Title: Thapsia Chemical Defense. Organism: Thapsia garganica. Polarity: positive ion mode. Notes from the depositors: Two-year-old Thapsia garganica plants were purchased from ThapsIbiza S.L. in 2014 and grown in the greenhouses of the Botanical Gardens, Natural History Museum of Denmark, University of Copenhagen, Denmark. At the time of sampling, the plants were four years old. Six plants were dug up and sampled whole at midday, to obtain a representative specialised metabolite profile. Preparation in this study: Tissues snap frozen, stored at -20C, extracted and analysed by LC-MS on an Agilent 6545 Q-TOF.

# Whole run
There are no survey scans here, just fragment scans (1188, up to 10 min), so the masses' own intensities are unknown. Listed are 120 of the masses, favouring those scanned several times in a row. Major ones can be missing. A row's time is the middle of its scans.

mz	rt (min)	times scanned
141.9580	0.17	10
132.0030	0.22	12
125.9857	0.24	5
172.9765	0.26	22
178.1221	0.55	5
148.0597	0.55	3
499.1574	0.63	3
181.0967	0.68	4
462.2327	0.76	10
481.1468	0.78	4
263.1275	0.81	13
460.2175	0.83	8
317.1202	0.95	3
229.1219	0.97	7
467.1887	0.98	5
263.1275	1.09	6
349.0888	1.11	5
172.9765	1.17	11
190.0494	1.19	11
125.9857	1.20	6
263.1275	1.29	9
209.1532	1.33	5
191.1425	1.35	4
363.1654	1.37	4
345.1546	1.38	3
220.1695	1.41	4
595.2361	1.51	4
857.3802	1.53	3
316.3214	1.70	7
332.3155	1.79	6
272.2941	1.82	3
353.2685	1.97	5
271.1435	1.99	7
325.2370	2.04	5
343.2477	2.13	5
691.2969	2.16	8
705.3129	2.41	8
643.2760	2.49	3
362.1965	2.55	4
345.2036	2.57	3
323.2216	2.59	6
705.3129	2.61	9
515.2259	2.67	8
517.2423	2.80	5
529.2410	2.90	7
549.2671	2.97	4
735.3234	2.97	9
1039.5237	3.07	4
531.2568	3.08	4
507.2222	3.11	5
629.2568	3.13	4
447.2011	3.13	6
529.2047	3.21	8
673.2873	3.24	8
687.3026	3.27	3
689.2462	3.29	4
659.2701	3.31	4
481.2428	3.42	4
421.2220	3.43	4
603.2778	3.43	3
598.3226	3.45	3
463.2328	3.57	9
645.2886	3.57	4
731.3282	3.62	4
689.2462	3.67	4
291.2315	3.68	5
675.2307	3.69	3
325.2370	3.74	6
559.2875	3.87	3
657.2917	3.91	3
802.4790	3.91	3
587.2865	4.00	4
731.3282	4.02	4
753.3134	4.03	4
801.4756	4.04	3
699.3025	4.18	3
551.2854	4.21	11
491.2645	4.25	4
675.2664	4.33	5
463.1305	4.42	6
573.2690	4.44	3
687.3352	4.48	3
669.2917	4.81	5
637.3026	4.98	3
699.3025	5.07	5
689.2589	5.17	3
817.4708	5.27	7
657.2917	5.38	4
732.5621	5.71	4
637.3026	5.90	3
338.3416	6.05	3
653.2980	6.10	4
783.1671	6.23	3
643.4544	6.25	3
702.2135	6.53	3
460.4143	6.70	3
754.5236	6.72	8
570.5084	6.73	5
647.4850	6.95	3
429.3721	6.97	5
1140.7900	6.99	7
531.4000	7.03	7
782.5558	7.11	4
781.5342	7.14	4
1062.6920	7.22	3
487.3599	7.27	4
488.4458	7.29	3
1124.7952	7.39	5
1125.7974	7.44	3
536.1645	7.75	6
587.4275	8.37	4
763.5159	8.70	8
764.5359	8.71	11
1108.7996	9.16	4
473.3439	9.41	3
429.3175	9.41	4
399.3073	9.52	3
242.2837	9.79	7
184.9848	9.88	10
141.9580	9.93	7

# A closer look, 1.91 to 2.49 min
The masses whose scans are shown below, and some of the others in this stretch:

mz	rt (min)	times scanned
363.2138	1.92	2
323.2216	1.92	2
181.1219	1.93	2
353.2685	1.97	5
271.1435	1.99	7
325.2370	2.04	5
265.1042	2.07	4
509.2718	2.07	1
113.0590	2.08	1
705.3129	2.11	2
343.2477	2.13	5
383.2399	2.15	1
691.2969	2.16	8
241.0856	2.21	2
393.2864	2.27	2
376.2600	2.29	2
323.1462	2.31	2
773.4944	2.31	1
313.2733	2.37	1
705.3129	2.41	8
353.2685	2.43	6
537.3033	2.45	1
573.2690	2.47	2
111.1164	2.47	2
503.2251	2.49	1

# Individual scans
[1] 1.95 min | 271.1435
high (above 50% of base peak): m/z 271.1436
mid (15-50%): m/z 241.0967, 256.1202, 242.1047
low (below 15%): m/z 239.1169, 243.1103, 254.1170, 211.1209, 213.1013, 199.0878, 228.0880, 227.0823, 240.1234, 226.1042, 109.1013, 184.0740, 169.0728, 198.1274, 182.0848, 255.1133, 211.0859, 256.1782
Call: Ion C16H19N2O2+, likely [M+H]+ of C16H18N2O2; structure open. Estimated probability 0.94.
Peaks: 271.1436 C16H19N2O2+ precursor | 256.1202 C15H16N2O2+• | 254.1170 C16H16NO2+ loss of NH3 | 242.1047 C14H14N2O2+• | 241.0967 C14H13N2O2+ loss of C2H6 | 239.1169 C15H15N2O+ loss of CH4O | 227.0823 C13H11N2O2+ loss of C3H8 | 213.1013 C13H13N2O+ loss of C3H6O | 211.1209 C14H15N2+ loss of C2H4O2 | 198.1274 C14H16N+ loss of C2H3NO2 | 109.1013 C8H13+

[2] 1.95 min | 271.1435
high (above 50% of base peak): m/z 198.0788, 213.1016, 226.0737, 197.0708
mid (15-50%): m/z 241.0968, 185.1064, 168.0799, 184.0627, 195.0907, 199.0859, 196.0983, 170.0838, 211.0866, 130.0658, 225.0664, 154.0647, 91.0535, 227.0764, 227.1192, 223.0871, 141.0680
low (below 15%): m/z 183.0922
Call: Ion C16H19N2O2+, likely [M+H]+ of C16H18N2O2; structure open. Estimated probability 0.82.
Peaks: 241.0968 C14H13N2O2+ loss of C2H6 | 223.0871 C14H11N2O+ | 213.1016 C13H13N2O+ loss of C3H6O | 211.0866 C13H11N2O+ loss of C3H8O | 199.0859 C12H11N2O+ loss of C4H8O | 198.0788 C12H10N2O+• | 197.0708 C12H9N2O+ loss of C4H10O | 196.0983 C13H12N2+• | 195.0907 C13H11N2+ loss of C3H8O2 | 185.1064 C12H13N2+ loss of C4H6O2 | 184.0627 C11H8N2O+• | 183.0922 C12H11N2+ loss of C4H8O2 | 170.0838 C11H10N2+• | 168.0799 C12H10N+ | 154.0647 C11H8N+ | 130.0658 C9H8N+ | 91.0535 C7H7+

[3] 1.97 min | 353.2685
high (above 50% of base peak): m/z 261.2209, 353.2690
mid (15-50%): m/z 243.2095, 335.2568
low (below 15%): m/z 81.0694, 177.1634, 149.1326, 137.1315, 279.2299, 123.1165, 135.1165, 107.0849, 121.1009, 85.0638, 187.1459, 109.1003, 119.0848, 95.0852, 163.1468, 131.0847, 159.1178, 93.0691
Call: Tentatively the lipid MG 18:3 (C21H36O4, [M+H]+). Estimated probability 0.51.
Peaks: 353.2690 C21H37O4+ precursor | 335.2568 C21H35O3+ loss of H2O | 279.2299 C18H31O2+ loss of C3H6O2 | 261.2209 C18H29O+ loss of C3H8O3 | 243.2095 C18H27+ | 177.1634 C13H21+ | 163.1468 C12H19+ | 149.1326 C11H17+ | 137.1315 C10H17+ | 135.1165 C10H15+ | 131.0847 C10H11+ | 123.1165 C9H15+ | 121.1009 C9H13+ | 119.0848 C9H11+ | 109.1003 C8H13+ | 107.0849 C8H11+ | 95.0852 C7H11+ | 93.0691 C7H9+ | 85.0638 C5H9O+ | 81.0694 C6H9+

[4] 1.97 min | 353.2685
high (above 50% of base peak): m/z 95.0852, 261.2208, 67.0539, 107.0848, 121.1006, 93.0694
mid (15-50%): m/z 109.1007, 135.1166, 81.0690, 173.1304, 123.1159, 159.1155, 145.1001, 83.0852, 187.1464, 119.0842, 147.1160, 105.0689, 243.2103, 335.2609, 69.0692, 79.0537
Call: Tentatively the lipid MG 18:3 (C21H36O4, [M+H]+). Estimated probability 0.57.
Peaks: 261.2208 C18H29O+ loss of C3H8O3 | 243.2103 C18H27+ | 187.1464 C14H19+ | 159.1155 C12H15+ | 147.1160 C11H15+ | 145.1001 C11H13+ | 135.1166 C10H15+ | 123.1159 C9H15+ | 121.1006 C9H13+ | 119.0842 C9H11+ | 109.1007 C8H13+ | 107.0848 C8H11+ | 105.0689 C8H9+ | 95.0852 C7H11+ | 93.0694 C7H9+ | 83.0852 C6H11+ | 81.0690 C6H9+ | 79.0537 C6H7+ | 69.0692 C5H9+ | 67.0539 C5H7+

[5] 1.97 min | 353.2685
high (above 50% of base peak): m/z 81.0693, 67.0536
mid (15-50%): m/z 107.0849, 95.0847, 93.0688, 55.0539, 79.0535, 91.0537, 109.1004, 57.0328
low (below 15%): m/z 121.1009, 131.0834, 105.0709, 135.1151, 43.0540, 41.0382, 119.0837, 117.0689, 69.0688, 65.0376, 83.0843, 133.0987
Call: Likely the lipid MG 18:3 (C21H36O4, [M+H]+). Estimated probability 0.78.
Peaks: 121.1009 C9H13+ | 117.0689 C9H9+ | 109.1004 C8H13+ | 107.0849 C8H11+ | 95.0847 C7H11+ | 93.0688 C7H9+ | 91.0537 C7H7+ | 83.0843 C6H11+ | 81.0693 C6H9+ | 79.0535 C6H7+ | 69.0688 C5H9+ | 67.0536 C5H7+ | 65.0376 C5H5+ | 57.0328 C3H5O+ | 55.0539 C4H7+ | 43.0540 C3H7+ | 41.0382 C3H5+

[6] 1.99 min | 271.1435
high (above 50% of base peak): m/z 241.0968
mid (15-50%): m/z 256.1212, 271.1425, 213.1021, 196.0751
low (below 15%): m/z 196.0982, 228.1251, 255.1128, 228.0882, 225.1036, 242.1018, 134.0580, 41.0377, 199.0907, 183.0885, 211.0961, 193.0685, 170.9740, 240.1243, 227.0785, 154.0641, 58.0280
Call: Ion C16H19N2O2+, likely [M+H]+ of C16H18N2O2; structure open. Estimated probability 0.83.
Peaks: 271.1425 C16H19N2O2+ precursor | 256.1212 C15H16N2O2+• | 255.1128 C15H15N2O2+ loss of CH4 | 241.0968 C14H13N2O2+ loss of C2H6 | 228.1251 C14H16N2O+• | 228.0882 C13H12N2O2+• | 213.1021 C13H13N2O+ loss of C3H6O | 196.0982 C13H12N2+• | 196.0751 C13H10NO+ loss of C3H9NO | 154.0641 C11H8N+ | 58.0280 C2H4NO+ | 41.0377 C3H5+

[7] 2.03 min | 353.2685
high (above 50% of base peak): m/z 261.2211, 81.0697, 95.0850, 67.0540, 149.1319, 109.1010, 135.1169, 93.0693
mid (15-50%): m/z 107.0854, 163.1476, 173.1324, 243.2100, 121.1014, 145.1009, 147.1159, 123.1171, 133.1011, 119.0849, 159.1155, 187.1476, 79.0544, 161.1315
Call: Tentatively the lipid MG 18:3 (C21H36O4, [M+H]+). Estimated probability 0.57.
Peaks: 261.2211 C18H29O+ loss of C3H8O3 | 243.2100 C18H27+ | 187.1476 C14H19+ | 173.1324 C13H17+ | 163.1476 C12H19+ | 161.1315 C12H17+ | 159.1155 C12H15+ | 149.1319 C11H17+ | 147.1159 C11H15+ | 145.1009 C11H13+ | 135.1169 C10H15+ | 133.1011 C10H13+ | 123.1171 C9H15+ | 121.1014 C9H13+ | 119.0849 C9H11+ | 109.1010 C8H13+ | 107.0854 C8H11+ | 95.0850 C7H11+ | 93.0693 C7H9+ | 81.0697 C6H9+ | 79.0544 C6H7+ | 67.0540 C5H7+

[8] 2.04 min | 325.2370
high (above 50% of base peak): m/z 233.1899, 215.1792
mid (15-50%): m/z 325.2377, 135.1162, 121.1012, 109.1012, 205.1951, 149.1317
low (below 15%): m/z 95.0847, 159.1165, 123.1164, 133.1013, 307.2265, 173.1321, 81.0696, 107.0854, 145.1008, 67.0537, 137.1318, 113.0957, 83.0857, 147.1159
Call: Composition C19H33O4+; not identified further. Estimated probability 1.00.
Peaks: 325.2377 C19H33O4+ precursor | 307.2265 C19H31O3+ loss of H2O | 233.1899 C16H25O+ loss of C3H8O3 | 215.1792 C16H23+ | 205.1951 C15H25+ | 173.1321 C13H17+ | 159.1165 C12H15+ | 149.1317 C11H17+ | 147.1159 C11H15+ | 145.1008 C11H13+ | 137.1318 C10H17+ | 135.1162 C10H15+ | 133.1013 C10H13+ | 123.1164 C9H15+ | 121.1012 C9H13+ | 113.0957 C7H13O+ | 109.1012 C8H13+ | 107.0854 C8H11+ | 95.0847 C7H11+ | 83.0857 C6H11+ | 81.0696 C6H9+ | 67.0537 C5H7+

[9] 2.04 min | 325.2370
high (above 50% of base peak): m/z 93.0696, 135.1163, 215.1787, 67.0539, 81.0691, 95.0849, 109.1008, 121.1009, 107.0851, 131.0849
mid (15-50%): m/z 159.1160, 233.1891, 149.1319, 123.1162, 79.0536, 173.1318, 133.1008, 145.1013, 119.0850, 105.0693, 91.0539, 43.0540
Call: Composition C19H33O4+; not identified further. Estimated probability 1.00.
Peaks: 233.1891 C16H25O+ loss of C3H8O3 | 215.1787 C16H23+ | 173.1318 C13H17+ | 159.1160 C12H15+ | 149.1319 C11H17+ | 145.1013 C11H13+ | 135.1163 C10H15+ | 133.1008 C10H13+ | 131.0849 C10H11+ | 123.1162 C9H15+ | 121.1009 C9H13+ | 119.0850 C9H11+ | 109.1008 C8H13+ | 107.0851 C8H11+ | 105.0693 C8H9+ | 95.0849 C7H11+ | 93.0696 C7H9+ | 91.0539 C7H7+ | 81.0691 C6H9+ | 79.0536 C6H7+ | 67.0539 C5H7+ | 43.0540 C3H7+

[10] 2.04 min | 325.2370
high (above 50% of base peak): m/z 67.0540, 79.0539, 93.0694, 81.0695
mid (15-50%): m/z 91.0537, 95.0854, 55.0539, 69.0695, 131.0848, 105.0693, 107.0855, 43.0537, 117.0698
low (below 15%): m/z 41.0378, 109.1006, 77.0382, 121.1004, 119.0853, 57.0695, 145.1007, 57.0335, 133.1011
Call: Composition C19H33O4+; not identified further. Estimated probability 0.99.
Peaks: 145.1007 C11H13+ | 133.1011 C10H13+ | 131.0848 C10H11+ | 121.1004 C9H13+ | 119.0853 C9H11+ | 117.0698 C9H9+ | 109.1006 C8H13+ | 107.0855 C8H11+ | 105.0693 C8H9+ | 95.0854 C7H11+ | 93.0694 C7H9+ | 91.0537 C7H7+ | 81.0695 C6H9+ | 79.0539 C6H7+ | 77.0382 C6H5+ | 69.0695 C5H9+ | 67.0540 C5H7+ | 57.0695 C4H9+ | 57.0335 C3H5O+ | 55.0539 C4H7+ | 43.0537 C3H7+ | 41.0378 C3H5+

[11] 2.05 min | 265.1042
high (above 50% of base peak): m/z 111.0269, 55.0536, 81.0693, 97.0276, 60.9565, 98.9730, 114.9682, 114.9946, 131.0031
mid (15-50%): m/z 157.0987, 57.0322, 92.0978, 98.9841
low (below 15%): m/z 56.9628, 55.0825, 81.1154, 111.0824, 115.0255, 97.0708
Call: Tentative composition C12H18NaO5+. A better scan would help confirm this. Some main peaks are unassigned, so the spectrum may be mixed.

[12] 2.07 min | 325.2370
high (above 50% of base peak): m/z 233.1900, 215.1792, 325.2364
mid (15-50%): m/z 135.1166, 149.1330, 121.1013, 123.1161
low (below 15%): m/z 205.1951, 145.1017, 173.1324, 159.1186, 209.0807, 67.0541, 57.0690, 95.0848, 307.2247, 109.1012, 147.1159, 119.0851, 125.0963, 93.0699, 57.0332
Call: Composition C19H33O4+; not identified further. Estimated probability 1.00.
Peaks: 325.2364 C19H33O4+ precursor | 307.2247 C19H31O3+ loss of H2O | 233.1900 C16H25O+ loss of C3H8O3 | 215.1792 C16H23+ | 205.1951 C15H25+ | 173.1324 C13H17+ | 149.1330 C11H17+ | 147.1159 C11H15+ | 145.1017 C11H13+ | 135.1166 C10H15+ | 125.0963 C8H13O+ | 123.1161 C9H15+ | 121.1013 C9H13+ | 119.0851 C9H11+ | 109.1012 C8H13+ | 95.0848 C7H11+ | 93.0699 C7H9+ | 67.0541 C5H7+ | 57.0690 C4H9+ | 57.0332 C3H5O+

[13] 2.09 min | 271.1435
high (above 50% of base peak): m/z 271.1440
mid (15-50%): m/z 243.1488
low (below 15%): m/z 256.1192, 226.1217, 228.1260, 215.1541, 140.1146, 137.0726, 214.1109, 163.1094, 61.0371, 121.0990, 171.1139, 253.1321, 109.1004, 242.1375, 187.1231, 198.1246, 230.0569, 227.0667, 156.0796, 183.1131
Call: Tentative composition C16H19N2O2+. Estimated probability 0.56.
Peaks: 271.1440 C16H19N2O2+ precursor | 256.1192 C15H16N2O2+• | 253.1321 C16H17N2O+ loss of H2O | 243.1488 C15H19N2O+ loss of CO | 228.1260 C14H16N2O+• | 226.1217 C15H16NO+ loss of CH3NO | 215.1541 C14H19N2+ loss of C2O2 | 187.1231 C12H15N2+ loss of C4H4O2 | 183.1131 C9H15N2O2+ loss of C7H4 | 156.0796 C11H10N+ | 109.1004 C8H13+

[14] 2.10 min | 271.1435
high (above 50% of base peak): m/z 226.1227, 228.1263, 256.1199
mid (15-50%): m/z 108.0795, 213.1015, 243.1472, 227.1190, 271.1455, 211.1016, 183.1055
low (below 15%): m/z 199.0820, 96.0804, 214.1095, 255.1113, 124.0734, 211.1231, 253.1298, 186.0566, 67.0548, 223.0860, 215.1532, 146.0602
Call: Ion C16H19N2O2+, likely [M+H]+ of C16H18N2O2; structure open. Estimated probability 0.92.
Peaks: 271.1455 C16H19N2O2+ precursor | 256.1199 C15H16N2O2+• | 255.1113 C15H15N2O2+ loss of CH4 | 243.1472 C15H19N2O+ loss of CO | 228.1263 C14H16N2O+• | 226.1227 C15H16NO+ loss of CH3NO | 223.0860 C14H11N2O+ | 215.1532 C14H19N2+ loss of C2O2 | 214.1095 C13H14N2O+• | 213.1015 C13H13N2O+ loss of C3H6O | 211.1231 C14H15N2+ loss of C2H4O2 | 146.0602 C9H8NO+ | 108.0795 C7H10N+ | 96.0804 C6H10N+ | 67.0548 C5H7+

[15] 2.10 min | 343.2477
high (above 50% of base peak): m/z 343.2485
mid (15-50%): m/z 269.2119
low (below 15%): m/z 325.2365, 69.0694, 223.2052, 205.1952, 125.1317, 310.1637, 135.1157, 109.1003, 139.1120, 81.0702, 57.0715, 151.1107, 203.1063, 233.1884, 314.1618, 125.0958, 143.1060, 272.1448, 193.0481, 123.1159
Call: Ion C19H35O5+, likely [M+H]+ of C19H34O5; structure open. Estimated probability 0.77.
Structure candidates for C19H34O5 [M+H]+, most likely first: 2-(hydroxymethyl)-1,4-dioxacycloicosane-5,20-dione, O=C1CCCCCCCCCCCCCCC(=O)OC(CO)CO1 (0.09) | 3-hydroxy-1,5-dioxacyclohenicosane-6,21-dione, O=C1CCCCCCCCCCCCCCC(=O)OCC(O)CO1 (0.05) | none of these (0.86)
Peaks: 343.2485 C19H35O5+ precursor | 325.2365 C19H33O4+ loss of H2O | 269.2119 C16H29O3+ loss of C3H6O2 | 233.1884 C16H25O+ | 223.2052 C15H27O+ | 205.1952 C15H25+ | 151.1107 C10H15O+ | 143.1060 C8H15O2+ | 139.1120 C9H15O+ | 135.1157 C10H15+ | 125.1317 C9H17+ | 125.0958 C8H13O+ | 123.1159 C9H15+ | 109.1003 C8H13+ | 81.0702 C6H9+ | 69.0694 C5H9+

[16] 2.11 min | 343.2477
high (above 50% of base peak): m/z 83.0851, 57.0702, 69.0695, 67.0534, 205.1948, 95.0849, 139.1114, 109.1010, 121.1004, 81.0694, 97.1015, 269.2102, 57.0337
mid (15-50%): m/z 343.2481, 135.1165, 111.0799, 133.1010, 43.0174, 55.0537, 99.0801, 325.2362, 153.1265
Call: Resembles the [M+H-H2O]+ spectrum of MG 16:1 (m/z 311.2581); the precursor differs by +O2. That gives C19H35O5+. The link is tentative.
Peaks: 343.2481 C19H35O5+ precursor | 269.2102 C16H29O3+ loss of C3H6O2 | 153.1265 C10H17O+ | 139.1114 C9H15O+ | 135.1165 C10H15+ | 121.1004 C9H13+ | 111.0799 C7H11O+ | 109.1010 C8H13+ | 99.0801 C6H11O+ | 97.1015 C7H13+ | 95.0849 C7H11+ | 83.0851 C6H11+ | 81.0694 C6H9+ | 69.0695 C5H9+ | 67.0534 C5H7+ | 57.0702 C4H9+ | 57.0337 C3H5O+ | 55.0537 C4H7+

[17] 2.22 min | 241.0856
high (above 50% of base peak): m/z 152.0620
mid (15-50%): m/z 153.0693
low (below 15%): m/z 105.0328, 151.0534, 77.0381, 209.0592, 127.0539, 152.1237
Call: Neutral formula C15H12O3 ([M+H]+); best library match Methyl 2-benzoylbenzoate, SMILES COC(=O)c1ccccc1C(=O)c1ccccc1.
Peaks: 209.0592 C14H9O2+ loss of CH4O | 153.0693 C12H9+ loss of C3H4O3 | 152.0620 C12H8+• | 151.0534 C12H7+ loss of C3H6O3 | 127.0539 C10H7+ | 105.0328 C7H5O+ benzoyl | 77.0381 C6H5+ phenyl

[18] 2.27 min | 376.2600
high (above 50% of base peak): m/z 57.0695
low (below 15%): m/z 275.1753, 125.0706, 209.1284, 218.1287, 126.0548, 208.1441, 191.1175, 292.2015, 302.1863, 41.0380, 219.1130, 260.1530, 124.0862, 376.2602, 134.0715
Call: [M+H]+ of C21H33N3O3, probably CC(C)(C)C(=O)Nc1cc(NC(=O)C(C)(C)C)cc(NC(=O)C(C)(C)C)c1. Estimated probability 0.73. Class: Benzene and substituted derivatives.
Structure candidates for C21H33N3O3 [M+H]+, most likely first: CC(C)(C)C(=O)Nc1cc(NC(=O)C(C)(C)C)cc(NC(=O)C(C)(C)C)c1 (0.73) | none of these (0.27)
Peaks: 376.2602 C21H34N3O3+ precursor | 302.1863 C17H24N3O2+ loss of C4H10O | 292.2015 C16H26N3O2+ (*Nc1cc(NC(=O)C(C)(C)C)cc(NC(=O)C(C)(C)C)c1) | 275.1753 C16H23N2O2+ (*c1cc(NC(=O)C(C)(C)C)cc(NC(=O)C(C)(C)C)c1) | 218.1287 C12H16N3O+ | 209.1284 C11H17N2O2+ | 208.1441 C11H18N3O+ | 191.1175 C11H15N2O+ | 126.0548 C6H8NO2+ | 125.0706 C6H9N2O+ | 57.0695 C4H9+ (*C(C)(C)C)

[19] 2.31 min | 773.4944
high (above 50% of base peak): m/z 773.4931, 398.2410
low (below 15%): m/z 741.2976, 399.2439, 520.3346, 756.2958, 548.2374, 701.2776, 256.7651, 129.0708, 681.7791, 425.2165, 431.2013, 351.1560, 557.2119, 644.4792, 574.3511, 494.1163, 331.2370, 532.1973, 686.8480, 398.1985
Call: Appears at about the same time as scan 18, and together they fit one molecule, C21H33N3O3, as [M+H]+ there and [2M+Na]+ here. [2M+Na]+ of C21H33N3O3, probably CC(C)(C)C(=O)Nc1cc(NC(=O)C(C)(C)C)cc(NC(=O)C(C)(C)C)c1. Estimated probability 0.70. Class: Benzene and substituted derivatives. Another ion of the same compound would help confirm this.

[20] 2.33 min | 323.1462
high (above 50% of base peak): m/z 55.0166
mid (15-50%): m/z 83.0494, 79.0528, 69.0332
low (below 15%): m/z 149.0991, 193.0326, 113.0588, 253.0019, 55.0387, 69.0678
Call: Tentative composition C15H24NaO6+. Estimated probability 0.74.
Structure candidates for C15H24O6 [M+Na]+, most likely first: 2-[2-(2-prop-2-enoyloxypropoxy)propoxy]propyl prop-2-enoate, C=CC(=O)OCC(C)OCC(C)OCC(C)OC(=O)C=C (0.46) | C=CC(=O)OCCOCC(C)(C)COCCOC(=O)C=C (0.05) | C=CC(=O)OC(C)COCC(C)OCC(C)OC(=O)C=C (0.04) | none of these (0.45)
Peaks: 113.0588 C6H9O2+ | 83.0494 C5H7O+ | 79.0528 C6H7+ | 69.0332 C4H5O+ | 55.0166 C3H3O+

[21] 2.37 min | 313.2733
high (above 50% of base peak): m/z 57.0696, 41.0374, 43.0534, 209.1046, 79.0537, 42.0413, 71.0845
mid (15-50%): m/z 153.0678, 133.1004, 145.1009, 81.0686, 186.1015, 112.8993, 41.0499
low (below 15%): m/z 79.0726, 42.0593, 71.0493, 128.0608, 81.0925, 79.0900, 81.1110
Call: Composition C19H37O3+; not identified further. Estimated probability 0.93.
Peaks: 145.1009 C11H13+ | 133.1004 C10H13+ | 81.0686 C6H9+ | 79.0537 C6H7+ | 71.0845 C5H11+ | 71.0493 C4H7O+ | 57.0696 C4H9+ | 43.0534 C3H7+ | 41.0374 C3H5+

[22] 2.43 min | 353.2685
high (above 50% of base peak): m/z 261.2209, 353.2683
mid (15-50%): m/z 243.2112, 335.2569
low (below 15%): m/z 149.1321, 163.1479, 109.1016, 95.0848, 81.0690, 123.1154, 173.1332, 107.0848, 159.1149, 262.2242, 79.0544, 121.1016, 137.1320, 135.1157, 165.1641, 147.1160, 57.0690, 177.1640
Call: Tentatively the lipid MG 18:3 (C21H36O4, [M+H]+). Estimated probability 0.51.
Peaks: 353.2683 C21H37O4+ precursor | 335.2569 C21H35O3+ loss of H2O | 261.2209 C18H29O+ loss of C3H8O3 | 243.2112 C18H27+ | 173.1332 C13H17+ | 163.1479 C12H19+ | 149.1321 C11H17+ | 137.1320 C10H17+ | 123.1154 C9H15+ | 121.1016 C9H13+ | 109.1016 C8H13+ | 107.0848 C8H11+ | 95.0848 C7H11+ | 81.0690 C6H9+ | 79.0544 C6H7+

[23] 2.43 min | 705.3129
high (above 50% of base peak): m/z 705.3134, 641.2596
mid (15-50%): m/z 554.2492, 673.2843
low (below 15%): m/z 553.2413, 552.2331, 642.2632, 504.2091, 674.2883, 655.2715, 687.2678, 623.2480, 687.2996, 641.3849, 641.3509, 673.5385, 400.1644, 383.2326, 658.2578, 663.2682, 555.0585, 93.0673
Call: Neutral losses: CH4O to 673.2843. Formula candidates: C38H49N4O5S2+ 0.25. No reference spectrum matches.

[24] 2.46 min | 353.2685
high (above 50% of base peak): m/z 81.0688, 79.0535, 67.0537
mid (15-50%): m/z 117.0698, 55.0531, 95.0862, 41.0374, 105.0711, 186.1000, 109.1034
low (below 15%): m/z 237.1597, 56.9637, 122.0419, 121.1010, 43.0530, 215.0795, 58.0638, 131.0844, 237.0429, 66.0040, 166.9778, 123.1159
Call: Likely the lipid MG 18:3 (C21H36O4, [M+H]+). Estimated probability 0.73.
Peaks: 131.0844 C10H11+ | 123.1159 C9H15+ | 121.1010 C9H13+ | 117.0698 C9H9+ | 95.0862 C7H11+ | 81.0688 C6H9+ | 79.0535 C6H7+ | 67.0537 C5H7+ | 55.0531 C4H7+ | 43.0530 C3H7+ | 41.0374 C3H5+

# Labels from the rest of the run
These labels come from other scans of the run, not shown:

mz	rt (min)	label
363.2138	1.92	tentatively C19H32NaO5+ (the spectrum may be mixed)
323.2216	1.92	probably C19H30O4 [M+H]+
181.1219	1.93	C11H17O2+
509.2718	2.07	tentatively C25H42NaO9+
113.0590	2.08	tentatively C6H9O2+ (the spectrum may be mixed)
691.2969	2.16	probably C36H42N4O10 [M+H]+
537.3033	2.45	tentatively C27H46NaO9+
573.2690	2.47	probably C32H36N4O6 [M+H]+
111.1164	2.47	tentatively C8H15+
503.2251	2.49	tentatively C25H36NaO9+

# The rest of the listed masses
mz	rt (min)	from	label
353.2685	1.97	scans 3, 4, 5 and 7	likely MG 18:3, C21H36O4 [M+H]+
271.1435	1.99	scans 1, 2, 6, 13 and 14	probably C16H18N2O2 [M+H]+
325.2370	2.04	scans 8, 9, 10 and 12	C19H33O4+
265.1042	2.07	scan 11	tentatively C12H18NaO5+ (the spectrum may be mixed)
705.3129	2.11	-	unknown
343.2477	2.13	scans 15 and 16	probably C19H34O5 [M+H]+
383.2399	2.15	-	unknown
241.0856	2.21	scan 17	putatively Methyl 2-benzoylbenzoate, C15H12O3 [M+H]+, usually a lab contaminant
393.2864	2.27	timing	probably [M+NH4]+ of the molecule that gives 376.2600 (C21H33N3O3), usually a lab contaminant
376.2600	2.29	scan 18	likely CC(C)(C)C(=O)Nc1cc(NC(=O)C(C)(C)C)cc(NC(=O)C(C)(C)C)c1, C21H33N3O3 [M+H]+, usually a lab contaminant
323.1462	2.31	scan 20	tentatively C15H24NaO6+
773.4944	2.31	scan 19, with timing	probably [2M+Na]+ of the molecule that gives 376.2600 (C21H33N3O3), usually a lab contaminant
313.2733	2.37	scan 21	C19H37O3+
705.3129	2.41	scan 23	unknown
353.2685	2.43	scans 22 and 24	likely MG 18:3, C21H36O4 [M+H]+

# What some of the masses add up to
- At 2.29 min, 3 masses probably come from one molecule, likely CC(C)(C)C(=O)Nc1cc(NC(=O)C(C)(C)C)cc(NC(=O)C(C)(C)C)c1 (C21H33N3O3), usually a lab contaminant: 376.2600 [M+H]+, 393.2864 [M+NH4]+ and 773.4944 [2M+Na]+.